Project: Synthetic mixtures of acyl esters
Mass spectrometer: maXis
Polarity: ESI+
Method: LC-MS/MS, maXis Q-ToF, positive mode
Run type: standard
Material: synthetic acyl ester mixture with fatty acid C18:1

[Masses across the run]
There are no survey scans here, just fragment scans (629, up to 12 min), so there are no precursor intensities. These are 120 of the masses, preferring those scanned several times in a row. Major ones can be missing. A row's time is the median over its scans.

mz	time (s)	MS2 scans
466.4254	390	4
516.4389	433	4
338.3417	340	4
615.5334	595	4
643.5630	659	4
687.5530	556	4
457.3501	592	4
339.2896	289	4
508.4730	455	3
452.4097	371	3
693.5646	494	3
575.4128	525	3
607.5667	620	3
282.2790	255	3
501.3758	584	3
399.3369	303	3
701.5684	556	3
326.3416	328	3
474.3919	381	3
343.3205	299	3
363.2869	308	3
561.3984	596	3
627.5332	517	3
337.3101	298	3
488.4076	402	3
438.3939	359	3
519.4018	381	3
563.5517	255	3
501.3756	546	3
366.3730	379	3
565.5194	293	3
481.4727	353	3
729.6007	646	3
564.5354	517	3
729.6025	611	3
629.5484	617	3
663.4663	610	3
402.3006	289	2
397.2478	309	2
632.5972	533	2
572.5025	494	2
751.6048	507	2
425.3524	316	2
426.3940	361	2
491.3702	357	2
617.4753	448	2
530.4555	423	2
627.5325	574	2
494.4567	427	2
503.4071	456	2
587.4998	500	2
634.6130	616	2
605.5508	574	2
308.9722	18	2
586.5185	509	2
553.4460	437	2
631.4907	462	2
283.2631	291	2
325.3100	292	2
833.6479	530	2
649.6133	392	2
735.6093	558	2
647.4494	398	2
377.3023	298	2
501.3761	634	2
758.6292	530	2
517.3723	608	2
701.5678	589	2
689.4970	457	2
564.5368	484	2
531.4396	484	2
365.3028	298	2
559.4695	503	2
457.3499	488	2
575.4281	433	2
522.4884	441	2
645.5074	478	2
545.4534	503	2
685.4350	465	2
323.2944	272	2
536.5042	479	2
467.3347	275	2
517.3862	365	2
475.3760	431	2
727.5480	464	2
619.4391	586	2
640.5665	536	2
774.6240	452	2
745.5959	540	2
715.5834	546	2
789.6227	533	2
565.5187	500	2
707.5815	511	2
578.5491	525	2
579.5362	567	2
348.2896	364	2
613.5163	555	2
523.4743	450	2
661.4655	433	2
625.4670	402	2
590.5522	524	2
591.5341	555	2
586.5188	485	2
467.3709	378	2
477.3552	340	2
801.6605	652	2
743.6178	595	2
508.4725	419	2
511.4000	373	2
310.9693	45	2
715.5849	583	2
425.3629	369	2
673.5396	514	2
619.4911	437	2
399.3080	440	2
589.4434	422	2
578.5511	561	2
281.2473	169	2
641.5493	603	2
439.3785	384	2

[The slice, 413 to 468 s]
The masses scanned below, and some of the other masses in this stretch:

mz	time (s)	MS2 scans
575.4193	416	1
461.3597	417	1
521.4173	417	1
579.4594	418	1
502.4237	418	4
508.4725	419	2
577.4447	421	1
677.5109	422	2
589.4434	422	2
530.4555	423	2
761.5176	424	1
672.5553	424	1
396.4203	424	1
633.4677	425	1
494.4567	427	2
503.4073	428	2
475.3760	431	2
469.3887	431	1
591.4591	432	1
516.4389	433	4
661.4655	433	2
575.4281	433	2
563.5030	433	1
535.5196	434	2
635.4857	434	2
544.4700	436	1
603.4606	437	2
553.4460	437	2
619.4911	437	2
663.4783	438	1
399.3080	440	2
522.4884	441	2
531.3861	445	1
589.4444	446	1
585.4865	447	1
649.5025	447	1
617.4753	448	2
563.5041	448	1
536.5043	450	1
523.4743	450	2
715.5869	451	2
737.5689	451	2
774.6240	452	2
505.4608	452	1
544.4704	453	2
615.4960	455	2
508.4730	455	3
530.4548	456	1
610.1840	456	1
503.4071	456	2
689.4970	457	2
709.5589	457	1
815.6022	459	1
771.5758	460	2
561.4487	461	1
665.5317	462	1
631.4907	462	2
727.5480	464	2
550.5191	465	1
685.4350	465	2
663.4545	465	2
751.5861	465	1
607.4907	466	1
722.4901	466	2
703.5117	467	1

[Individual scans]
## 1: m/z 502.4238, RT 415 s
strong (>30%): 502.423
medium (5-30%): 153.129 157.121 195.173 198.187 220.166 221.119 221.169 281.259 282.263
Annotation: Tentative composition C30H57NNaO3+. Another ion of the same compound would help confirm this.

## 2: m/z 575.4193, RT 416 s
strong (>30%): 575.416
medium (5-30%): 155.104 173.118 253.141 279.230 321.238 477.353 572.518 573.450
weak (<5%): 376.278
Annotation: Not annotated.

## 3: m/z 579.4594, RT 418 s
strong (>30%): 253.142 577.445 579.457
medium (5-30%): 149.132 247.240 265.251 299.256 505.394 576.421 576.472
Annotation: By mass alone: 149.132 C11H17+.

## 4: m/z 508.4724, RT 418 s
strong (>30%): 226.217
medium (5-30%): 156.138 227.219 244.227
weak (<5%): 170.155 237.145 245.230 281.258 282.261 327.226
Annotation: C32H62NO3+; most likely C32H61NO3 as [M+H]+. No structure assigned.
Annotated peaks:
156.138 = C9H18NO+
226.217 = C14H28NO+
244.227 = C14H30NO2+
Structure candidates for C32H61NO3 [M+H]+, most likely first:
CCCCCCCCC=CCCCCCCCC(=O)OCCNC(=O)CCCCCCCCCCC (in silico) 0.11
other 0.89

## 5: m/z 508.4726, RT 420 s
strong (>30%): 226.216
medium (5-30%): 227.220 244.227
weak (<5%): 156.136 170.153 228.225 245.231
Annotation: C32H62NO3+; most likely C32H61NO3 as [M+H]+. No structure assigned.
Annotated peaks:
226.216 = C14H28NO+
244.227 = C14H30NO2+
Structure candidates for C32H61NO3 [M+H]+, most likely first:
CCCCCCCCC=CCCCCCCCC(=O)OCCNC(=O)CCCCCCCCCCC (in silico) 0.11
other 0.89

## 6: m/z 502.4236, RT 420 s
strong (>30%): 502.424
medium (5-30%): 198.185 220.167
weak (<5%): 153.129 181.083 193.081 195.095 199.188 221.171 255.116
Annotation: Tentative composition C30H57NNaO3+. Another ion of the same compound would help confirm this.
Annotated peaks:
181.083 = C8H14NaO3+
198.185 = C12H24NO+
220.167 = C12H23NNaO+
502.424 = C30H57NNaO3+ precursor

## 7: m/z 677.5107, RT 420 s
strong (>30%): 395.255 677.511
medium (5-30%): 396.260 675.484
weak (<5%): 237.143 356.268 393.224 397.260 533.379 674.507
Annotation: C42H70NaO5+; most likely C42H70O5 as [M+Na]+. No structure assigned. Another ion of the same compound would help confirm this.
Annotated peaks:
395.255 = C24H36NaO3+
677.511 = C42H70NaO5+ precursor

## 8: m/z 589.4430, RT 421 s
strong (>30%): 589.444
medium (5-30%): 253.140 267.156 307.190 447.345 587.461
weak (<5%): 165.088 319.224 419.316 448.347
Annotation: C34H62NaO6+; most likely C34H62O6 as [M+Na]+. No structure assigned.
Annotated peaks:
165.088 = C8H14NaO2+
253.140 = C12H22NaO4+
267.156 = C13H24NaO4+
307.190 = C18H27O4+
319.224 = C18H32NaO3+
419.316 = C26H43O4+
589.444 = C34H62NaO6+ precursor

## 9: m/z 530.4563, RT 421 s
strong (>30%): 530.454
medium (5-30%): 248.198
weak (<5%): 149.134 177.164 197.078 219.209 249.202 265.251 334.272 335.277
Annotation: Comes out with scan 4, and the two masses fit one molecule, C32H61NO3, as [M+H]+ there and [M+Na]+ here. That would make the ion C32H61NNaO3+.
Annotated peaks:
177.164 = C13H21+
248.198 = C14H27NNaO+
265.251 = C16H34NaO+
530.454 = C32H61NNaO3+ precursor

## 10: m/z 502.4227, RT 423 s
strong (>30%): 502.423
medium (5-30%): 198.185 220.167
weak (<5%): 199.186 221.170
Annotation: Tentative composition C30H57NNaO3+. Another ion of the same compound would help confirm this.
Annotated peaks:
198.185 = C12H24NO+
220.167 = C12H23NNaO+
502.423 = C30H57NNaO3+ precursor

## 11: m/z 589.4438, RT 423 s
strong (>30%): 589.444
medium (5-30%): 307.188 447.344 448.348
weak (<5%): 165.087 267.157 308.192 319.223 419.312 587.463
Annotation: C34H62NaO6+; most likely C34H62O6 as [M+Na]+. No structure assigned.
Annotated peaks:
165.087 = C8H14NaO2+
267.157 = C13H24NaO4+
307.188 = C16H28NaO4+
319.223 = C18H32NaO3+
419.312 = C24H44NaO4+
589.444 = C34H62NaO6+ precursor

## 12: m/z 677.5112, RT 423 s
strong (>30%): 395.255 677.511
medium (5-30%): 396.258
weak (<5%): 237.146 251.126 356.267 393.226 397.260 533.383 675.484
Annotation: C42H70NaO5+; most likely C42H70O5 as [M+Na]+. No structure assigned. Another ion of the same compound would help confirm this.
Annotated peaks:
395.255 = C24H36NaO3+
677.511 = C42H70NaO5+ precursor

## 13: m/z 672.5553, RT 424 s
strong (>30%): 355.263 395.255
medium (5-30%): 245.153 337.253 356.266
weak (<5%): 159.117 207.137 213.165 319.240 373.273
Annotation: Comes out with scan 7, and the two masses fit one molecule, C42H70O5, as [M+Na]+ there and [M+NH4]+ here. So this ion is probably C42H74NO5+.
Annotated peaks:
159.117 = C12H15+
245.153 = C16H21O2+
337.253 = C24H33O+
355.263 = C24H35O2+
373.273 = C24H37O3+

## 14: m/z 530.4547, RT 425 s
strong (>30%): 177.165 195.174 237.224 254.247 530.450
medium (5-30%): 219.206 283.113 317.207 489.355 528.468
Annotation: Appears at about the same time as scan 4, and the two masses fit one molecule, C32H61NO3, as [M+H]+ there and [M+Na]+ here. So this ion is probably C32H61NNaO3+.

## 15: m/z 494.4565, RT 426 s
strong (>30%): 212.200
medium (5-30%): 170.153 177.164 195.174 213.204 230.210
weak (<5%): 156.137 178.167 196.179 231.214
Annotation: The ion is C31H60NO3+. Likely class: Fatty Acyls.
Annotated peaks:
170.153 = C10H20NO+
177.164 = C13H21+
195.174 = C13H23O+
212.200 = C13H26NO+
230.210 = C13H28NO2+

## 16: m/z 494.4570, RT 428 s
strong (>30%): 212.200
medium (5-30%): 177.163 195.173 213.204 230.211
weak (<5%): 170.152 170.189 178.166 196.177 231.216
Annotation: The ion is C31H60NO3+.
Annotated peaks:
177.163 = C13H21+
195.173 = C13H23O+
212.200 = C13H26NO+
230.211 = C13H28NO2+

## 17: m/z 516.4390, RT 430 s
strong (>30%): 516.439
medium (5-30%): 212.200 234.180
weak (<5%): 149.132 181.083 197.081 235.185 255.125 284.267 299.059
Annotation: Tentative composition C31H59NNaO3+. A better scan would help confirm this.

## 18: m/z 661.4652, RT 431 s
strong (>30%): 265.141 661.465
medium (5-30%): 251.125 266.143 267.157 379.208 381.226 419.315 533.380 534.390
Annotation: C37H66NaO8+; most likely C37H66O8 as [M+Na]+. No structure assigned. Likely class: Fatty Acyls.
Annotated peaks:
251.125 = C12H20NaO4+
265.141 = C13H22NaO4+
267.157 = C15H23O4+
379.208 = C19H32NaO6+
381.226 = C21H33O6+
419.315 = C26H43O4+
533.380 = C30H54NaO6+
661.465 = C37H66NaO8+ precursor

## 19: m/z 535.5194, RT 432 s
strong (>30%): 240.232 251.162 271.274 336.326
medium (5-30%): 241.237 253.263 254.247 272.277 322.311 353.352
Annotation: C34H67N2O2+; most likely C34H66N2O2 as [M+H]+. No structure assigned.
Annotated peaks:
240.232 = C15H30NO+
253.263 = C16H33N2+
254.247 = C16H32NO+
271.274 = C16H35N2O+
322.311 = C21H40NO+
336.326 = C22H42NO+
353.352 = C22H45N2O+
Structure candidates for C34H66N2O2 [M+H]+, most likely first:
CCCCCCCCC=CCCCCCCCC(=O)N(C)CCCNC(=O)CCCCCCCCCCC (in silico) 0.21
other 0.79

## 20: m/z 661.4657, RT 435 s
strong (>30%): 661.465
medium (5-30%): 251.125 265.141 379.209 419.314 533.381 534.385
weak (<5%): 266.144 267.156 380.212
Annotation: C37H66NaO8+; most likely C37H66O8 as [M+Na]+. No structure assigned.
Annotated peaks:
251.125 = C12H20NaO4+
265.141 = C13H22NaO4+
267.156 = C13H24NaO4+
661.465 = C37H66NaO8+ precursor

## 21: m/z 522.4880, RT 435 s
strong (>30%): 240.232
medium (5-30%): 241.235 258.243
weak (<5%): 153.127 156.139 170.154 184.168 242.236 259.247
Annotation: Tentative composition C33H64NO3+. A better scan would help confirm this.
Annotated peaks:
240.232 = C15H30NO+
258.243 = C15H32NO2+
Structure candidates for C33H63NO3 [M+H]+, most likely first:
3-(dodecanoylamino)propyl (E)-octadec-9-enoate, CCCCCCCCC=CCCCCCCCC(=O)OCCCNC(=O)CCCCCCCCCCC 0.14
other 0.86

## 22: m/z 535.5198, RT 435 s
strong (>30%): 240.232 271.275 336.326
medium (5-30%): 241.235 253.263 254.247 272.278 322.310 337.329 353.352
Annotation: C34H67N2O2+; most likely C34H66N2O2 as [M+H]+. No structure assigned. Likely class: Fatty Acyls.
Annotated peaks:
240.232 = C15H30NO+
253.263 = C16H33N2+
254.247 = C16H32NO+
271.275 = C16H35N2O+
322.310 = C21H40NO+
336.326 = C22H42NO+
353.352 = C22H45N2O+
Structure candidates for C34H66N2O2 [M+H]+, most likely first:
CCCCCCCCC=CCCCCCCCC(=O)N(C)CCCNC(=O)CCCCCCCCCCC (in silico) 0.21
other 0.79

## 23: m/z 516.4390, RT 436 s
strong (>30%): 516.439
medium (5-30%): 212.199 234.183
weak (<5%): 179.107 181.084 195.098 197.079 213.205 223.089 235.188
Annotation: C31H59NNaO3+; most likely C31H59NO3 as [M+Na]+. No structure assigned.
Annotated peaks:
179.107 = C11H15O2+
181.084 = C8H14NaO3+
195.098 = C9H16NaO3+
212.199 = C13H26NO+
234.183 = C13H25NNaO+
516.439 = C31H59NNaO3+ precursor

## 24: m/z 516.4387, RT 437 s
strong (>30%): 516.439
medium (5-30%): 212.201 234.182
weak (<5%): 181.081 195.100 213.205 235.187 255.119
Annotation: C31H59NNaO3+; most likely C31H59NO3 as [M+Na]+. No structure assigned.
Annotated peaks:
212.201 = C13H26NO+
234.182 = C13H25NNaO+
516.439 = C31H59NNaO3+ precursor

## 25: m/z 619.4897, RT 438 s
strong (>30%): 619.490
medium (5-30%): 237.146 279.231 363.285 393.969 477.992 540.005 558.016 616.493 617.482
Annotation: Tentative composition C36H68NaO6+. The call may need more than this one scan.

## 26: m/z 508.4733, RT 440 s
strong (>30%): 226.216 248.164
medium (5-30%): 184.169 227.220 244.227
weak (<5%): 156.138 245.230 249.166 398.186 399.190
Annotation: C32H62NO3+; most likely C32H61NO3 as [M+H]+. No structure assigned.
Annotated peaks:
184.169 = C11H22NO+
226.216 = C14H28NO+
244.227 = C14H30NO2+
Structure candidates for C32H61NO3 [M+H]+, most likely first:
CCCCCCCCC=CCCCCCCCC(=O)OCCNC(=O)CCCCCCCCCCC (in silico) 0.11
other 0.89

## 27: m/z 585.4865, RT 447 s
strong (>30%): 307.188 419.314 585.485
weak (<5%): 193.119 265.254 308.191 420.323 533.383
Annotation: Formula candidates: C36H66NaO4+ 0.09.

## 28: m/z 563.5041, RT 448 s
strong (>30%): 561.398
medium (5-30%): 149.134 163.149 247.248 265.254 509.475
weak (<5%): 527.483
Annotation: Tentative composition C36H67O4+. Much of the strong signal is not assigned to this ion.

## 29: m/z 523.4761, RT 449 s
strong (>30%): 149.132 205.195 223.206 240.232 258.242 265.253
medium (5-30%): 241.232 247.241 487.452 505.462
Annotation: Neutral losses: 2 H2O to 487.452. By mass alone: 149.132 C11H17+.

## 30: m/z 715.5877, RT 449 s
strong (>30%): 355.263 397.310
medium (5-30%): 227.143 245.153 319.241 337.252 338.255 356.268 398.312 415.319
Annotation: C45H79O6+; most likely C45H78O6 as [M+H]+. No structure assigned.
Annotated peaks:
227.143 = C16H19O+
245.153 = C16H21O2+
319.241 = C24H31+
337.252 = C24H33O+
355.263 = C24H35O2+
397.310 = C27H41O2+
415.319 = C27H43O3+
Structure candidates for C45H78O6 [M+H]+, most likely first:
CCCCCCCCC=CCCCCCCCC(=O)OC1CCC2(C)C(C1)CC(O)C1C2CC(O)C2(C)C(C(C)CCC(=O)OC(C)C)CCC12 (in silico) 0.09
CCCCCCCCC=CCCCCCCCC(=O)OC1CC2C(C(O)CC3CC(O)CCC32C)C2CCC(C(C)CCC(=O)OC(C)C)C12C (in silico) 0.03
other 0.88

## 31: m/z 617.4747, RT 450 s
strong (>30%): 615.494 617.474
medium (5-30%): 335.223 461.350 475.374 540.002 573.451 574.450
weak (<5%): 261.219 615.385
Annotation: Tentative composition C36H66NaO6+. A better scan would help confirm this.

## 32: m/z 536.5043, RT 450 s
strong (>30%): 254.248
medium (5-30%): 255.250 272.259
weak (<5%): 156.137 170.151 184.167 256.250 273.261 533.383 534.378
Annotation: The ion is C34H66NO3+.
Annotated peaks:
254.248 = C16H32NO+
272.259 = C16H34NO2+

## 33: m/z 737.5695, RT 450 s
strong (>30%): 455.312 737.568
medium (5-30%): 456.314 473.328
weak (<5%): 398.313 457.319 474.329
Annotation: Elutes with scan 30, and the two masses fit one molecule, C45H78O6, as [M+H]+ there and [M+Na]+ here. So this ion is probably C45H78NaO6+.
Annotated peaks:
455.312 = C27H44NaO4+
737.568 = C45H78NaO6+ precursor

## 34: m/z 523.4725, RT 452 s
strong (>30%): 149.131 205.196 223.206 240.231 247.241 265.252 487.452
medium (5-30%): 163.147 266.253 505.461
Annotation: [M+H]+ of *OCCCCCCCCCCCCCCC(=O)O with * = one 18:1 acyl chain, C33H62O4; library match, given at the level the spectrum supports.
Annotated peaks:
149.131 = C11H17+
163.147 = C12H19+
223.206 = C15H27O+
247.241 = C18H31+
265.252 = C18H33O+
505.461 = C33H61O3+ (loss of H2O)

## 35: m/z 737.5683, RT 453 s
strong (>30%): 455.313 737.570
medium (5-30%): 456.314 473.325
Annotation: Appears at about the same time as scan 30, and the two masses fit one molecule, C45H78O6, as [M+H]+ there and [M+Na]+ here. So this ion is probably C45H78NaO6+.
Annotated peaks:
473.325 = C29H45O5+
737.570 = C45H78NaO6+ precursor

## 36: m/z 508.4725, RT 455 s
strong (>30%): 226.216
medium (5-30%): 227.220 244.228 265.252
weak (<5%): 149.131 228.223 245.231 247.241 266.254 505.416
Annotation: C32H62NO3+; most likely C32H61NO3 as [M+H]+. No structure assigned.
Annotated peaks:
226.216 = C14H28NO+
247.241 = C18H31+
265.252 = C18H33O+
Structure candidates for C32H61NO3 [M+H]+, most likely first:
CCCCCCCCC=CCCCCCCCC(=O)OCCNC(=O)CCCCCCCCCCC (in silico) 0.11
other 0.89

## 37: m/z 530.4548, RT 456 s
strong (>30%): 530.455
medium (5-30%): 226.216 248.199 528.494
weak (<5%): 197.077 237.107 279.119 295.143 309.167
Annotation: This mass peaks at the same time as that of scan 26, and the two masses fit one molecule, C32H61NO3, as [M+H]+ there and [M+Na]+ here. So this ion is probably C32H61NNaO3+.

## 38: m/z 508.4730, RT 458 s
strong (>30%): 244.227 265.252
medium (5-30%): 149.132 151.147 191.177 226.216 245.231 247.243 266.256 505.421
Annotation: Tentative composition C32H62NO3+.
Annotated peaks:
149.132 = C11H17+
151.147 = C11H19+
226.216 = C14H28NO+
244.227 = C14H30NO2+
265.252 = C18H33O+

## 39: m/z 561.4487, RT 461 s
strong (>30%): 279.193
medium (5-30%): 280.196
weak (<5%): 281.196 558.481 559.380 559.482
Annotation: Tentative composition C33H62NaO5+.
Annotated peaks:
279.193 = C15H28NaO3+

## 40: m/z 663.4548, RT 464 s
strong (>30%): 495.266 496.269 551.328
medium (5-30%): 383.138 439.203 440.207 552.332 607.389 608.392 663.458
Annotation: C42H63O4P, seen as [M+H]+. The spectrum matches Tris(2,4-di-tert-butylphenyl)phosphate, CC(C)(C)c1ccc(OP(=O)(Oc2ccc(C(C)(C)C)cc2C(C)(C)C)Oc2ccc(C(C)(C)C)cc2C(C)(C)C)c(C(C)(C)C)c1 (MSI level 2).
Annotated peaks:
439.203 = C26H32O4P+
495.266 = C30H40O4P+
551.328 = C34H48O4P+
607.389 = C38H56O4P+ (loss of C4H8)
663.458 = C42H64O4P+ precursor

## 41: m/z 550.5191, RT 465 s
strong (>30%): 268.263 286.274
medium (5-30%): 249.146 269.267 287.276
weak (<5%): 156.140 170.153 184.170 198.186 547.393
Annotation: Formula candidates: C35H68NO3+ 0.79. Top candidate: [M+H]+ of C35H67NO3. Assuming C35H68NO3+: assigned ions: 286.274 C17H36NO2+, 268.263 C17H34NO+.

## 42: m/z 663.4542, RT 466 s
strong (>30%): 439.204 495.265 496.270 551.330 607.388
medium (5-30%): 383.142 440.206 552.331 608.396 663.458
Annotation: Putatively Tris(2,4-di-tert-butylphenyl)phosphate (C42H63O4P, [M+H]+): CC(C)(C)c1ccc(OP(=O)(Oc2ccc(C(C)(C)C)cc2C(C)(C)C)Oc2ccc(C(C)(C)C)cc2C(C)(C)C)c(C(C)(C)C)c1.
Annotated peaks:
439.204 = C26H32O4P+
495.265 = C30H40O4P+
607.388 = C38H56O4P+ (loss of C4H8)
608.396 = C38H57O4P+•
663.458 = C42H64O4P+ precursor

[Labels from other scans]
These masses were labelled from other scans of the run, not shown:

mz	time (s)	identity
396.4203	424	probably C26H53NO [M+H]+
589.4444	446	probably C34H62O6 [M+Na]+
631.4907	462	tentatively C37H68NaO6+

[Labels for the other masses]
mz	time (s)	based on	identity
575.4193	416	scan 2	unlabelled
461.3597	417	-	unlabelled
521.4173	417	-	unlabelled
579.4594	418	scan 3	unlabelled
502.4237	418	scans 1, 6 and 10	tentatively C30H57NNaO3+
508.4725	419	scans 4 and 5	probably C32H61NO3 [M+H]+
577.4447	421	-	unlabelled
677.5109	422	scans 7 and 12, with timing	probably [M+Na]+ of the molecule that gives 672.5553 (C42H70O5)
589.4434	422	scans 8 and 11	probably C34H62O6 [M+Na]+
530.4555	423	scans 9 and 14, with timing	probably [M+Na]+ of the molecule that gives 508.4725 (C32H61NO3)
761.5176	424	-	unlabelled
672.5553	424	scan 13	probably C42H70O5 [M+NH4]+
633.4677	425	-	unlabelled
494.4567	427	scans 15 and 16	C31H60NO3+
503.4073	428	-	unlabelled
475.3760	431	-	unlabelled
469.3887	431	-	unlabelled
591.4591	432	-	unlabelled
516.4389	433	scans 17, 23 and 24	probably C31H59NO3 [M+Na]+
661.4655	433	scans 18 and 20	probably C37H66O8 [M+Na]+
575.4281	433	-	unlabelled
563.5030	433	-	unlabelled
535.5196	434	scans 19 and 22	probably C34H66N2O2 [M+H]+
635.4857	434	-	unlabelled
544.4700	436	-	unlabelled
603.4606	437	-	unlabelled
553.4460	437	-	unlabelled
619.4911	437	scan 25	tentatively C36H68NaO6+
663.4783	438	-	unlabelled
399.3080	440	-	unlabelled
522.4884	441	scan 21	tentatively C33H64NO3+
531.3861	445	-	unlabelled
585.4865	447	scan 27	unlabelled
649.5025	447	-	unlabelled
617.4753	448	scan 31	tentatively C36H66NaO6+
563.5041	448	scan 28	tentatively C36H67O4+ (the spectrum may be mixed)
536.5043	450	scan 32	C34H66NO3+
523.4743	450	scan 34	probably C33H62O4 [M+H]+
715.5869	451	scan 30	probably C45H78O6 [M+H]+
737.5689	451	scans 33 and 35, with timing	probably [M+Na]+ of the molecule that gives 715.5869 (C45H78O6)
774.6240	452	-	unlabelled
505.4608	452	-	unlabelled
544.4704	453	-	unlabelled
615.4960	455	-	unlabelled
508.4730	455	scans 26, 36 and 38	probably C32H61NO3 [M+H]+
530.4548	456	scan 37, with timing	probably [M+Na]+ of the molecule that gives 508.4730 (C32H61NO3)
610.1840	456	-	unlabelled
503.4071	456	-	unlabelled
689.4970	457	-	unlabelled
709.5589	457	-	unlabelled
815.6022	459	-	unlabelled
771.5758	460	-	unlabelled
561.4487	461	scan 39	tentatively C33H62NaO5+
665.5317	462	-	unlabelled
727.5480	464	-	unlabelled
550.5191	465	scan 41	unlabelled
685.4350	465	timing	probably [M+Na]+ of the molecule that gives 663.4545 (putatively Tris(2,4-di-tert-butylphenyl)phosphate), usually a lab contaminant
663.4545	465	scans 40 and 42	putatively Tris(2,4-di-tert-butylphenyl)phosphate, C42H63O4P [M+H]+, usually a lab contaminant
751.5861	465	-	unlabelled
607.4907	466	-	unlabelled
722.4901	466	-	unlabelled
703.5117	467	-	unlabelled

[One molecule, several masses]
- At 419 s, 2 masses probably come from one molecule, C32H61NO3: 508.4725 [M+H]+ and 530.4555 [M+Na]+.
- At 424 s, 2 masses probably come from one molecule, C42H70O5: 672.5553 [M+NH4]+ and 677.5109 [M+Na]+.
- At 451 s, 2 masses probably come from one molecule, C45H78O6: 715.5869 [M+H]+ and 737.5689 [M+Na]+.
- At 455 s, 2 masses probably come from one molecule, C32H61NO3: 508.4730 [M+H]+ and 530.4548 [M+Na]+.
- At 465 s, 2 masses probably come from one molecule, putatively Tris(2,4-di-tert-butylphenyl)phosphate (C42H63O4P), usually a lab contaminant: 663.4545 [M+H]+ and 685.4350 [M+Na]+.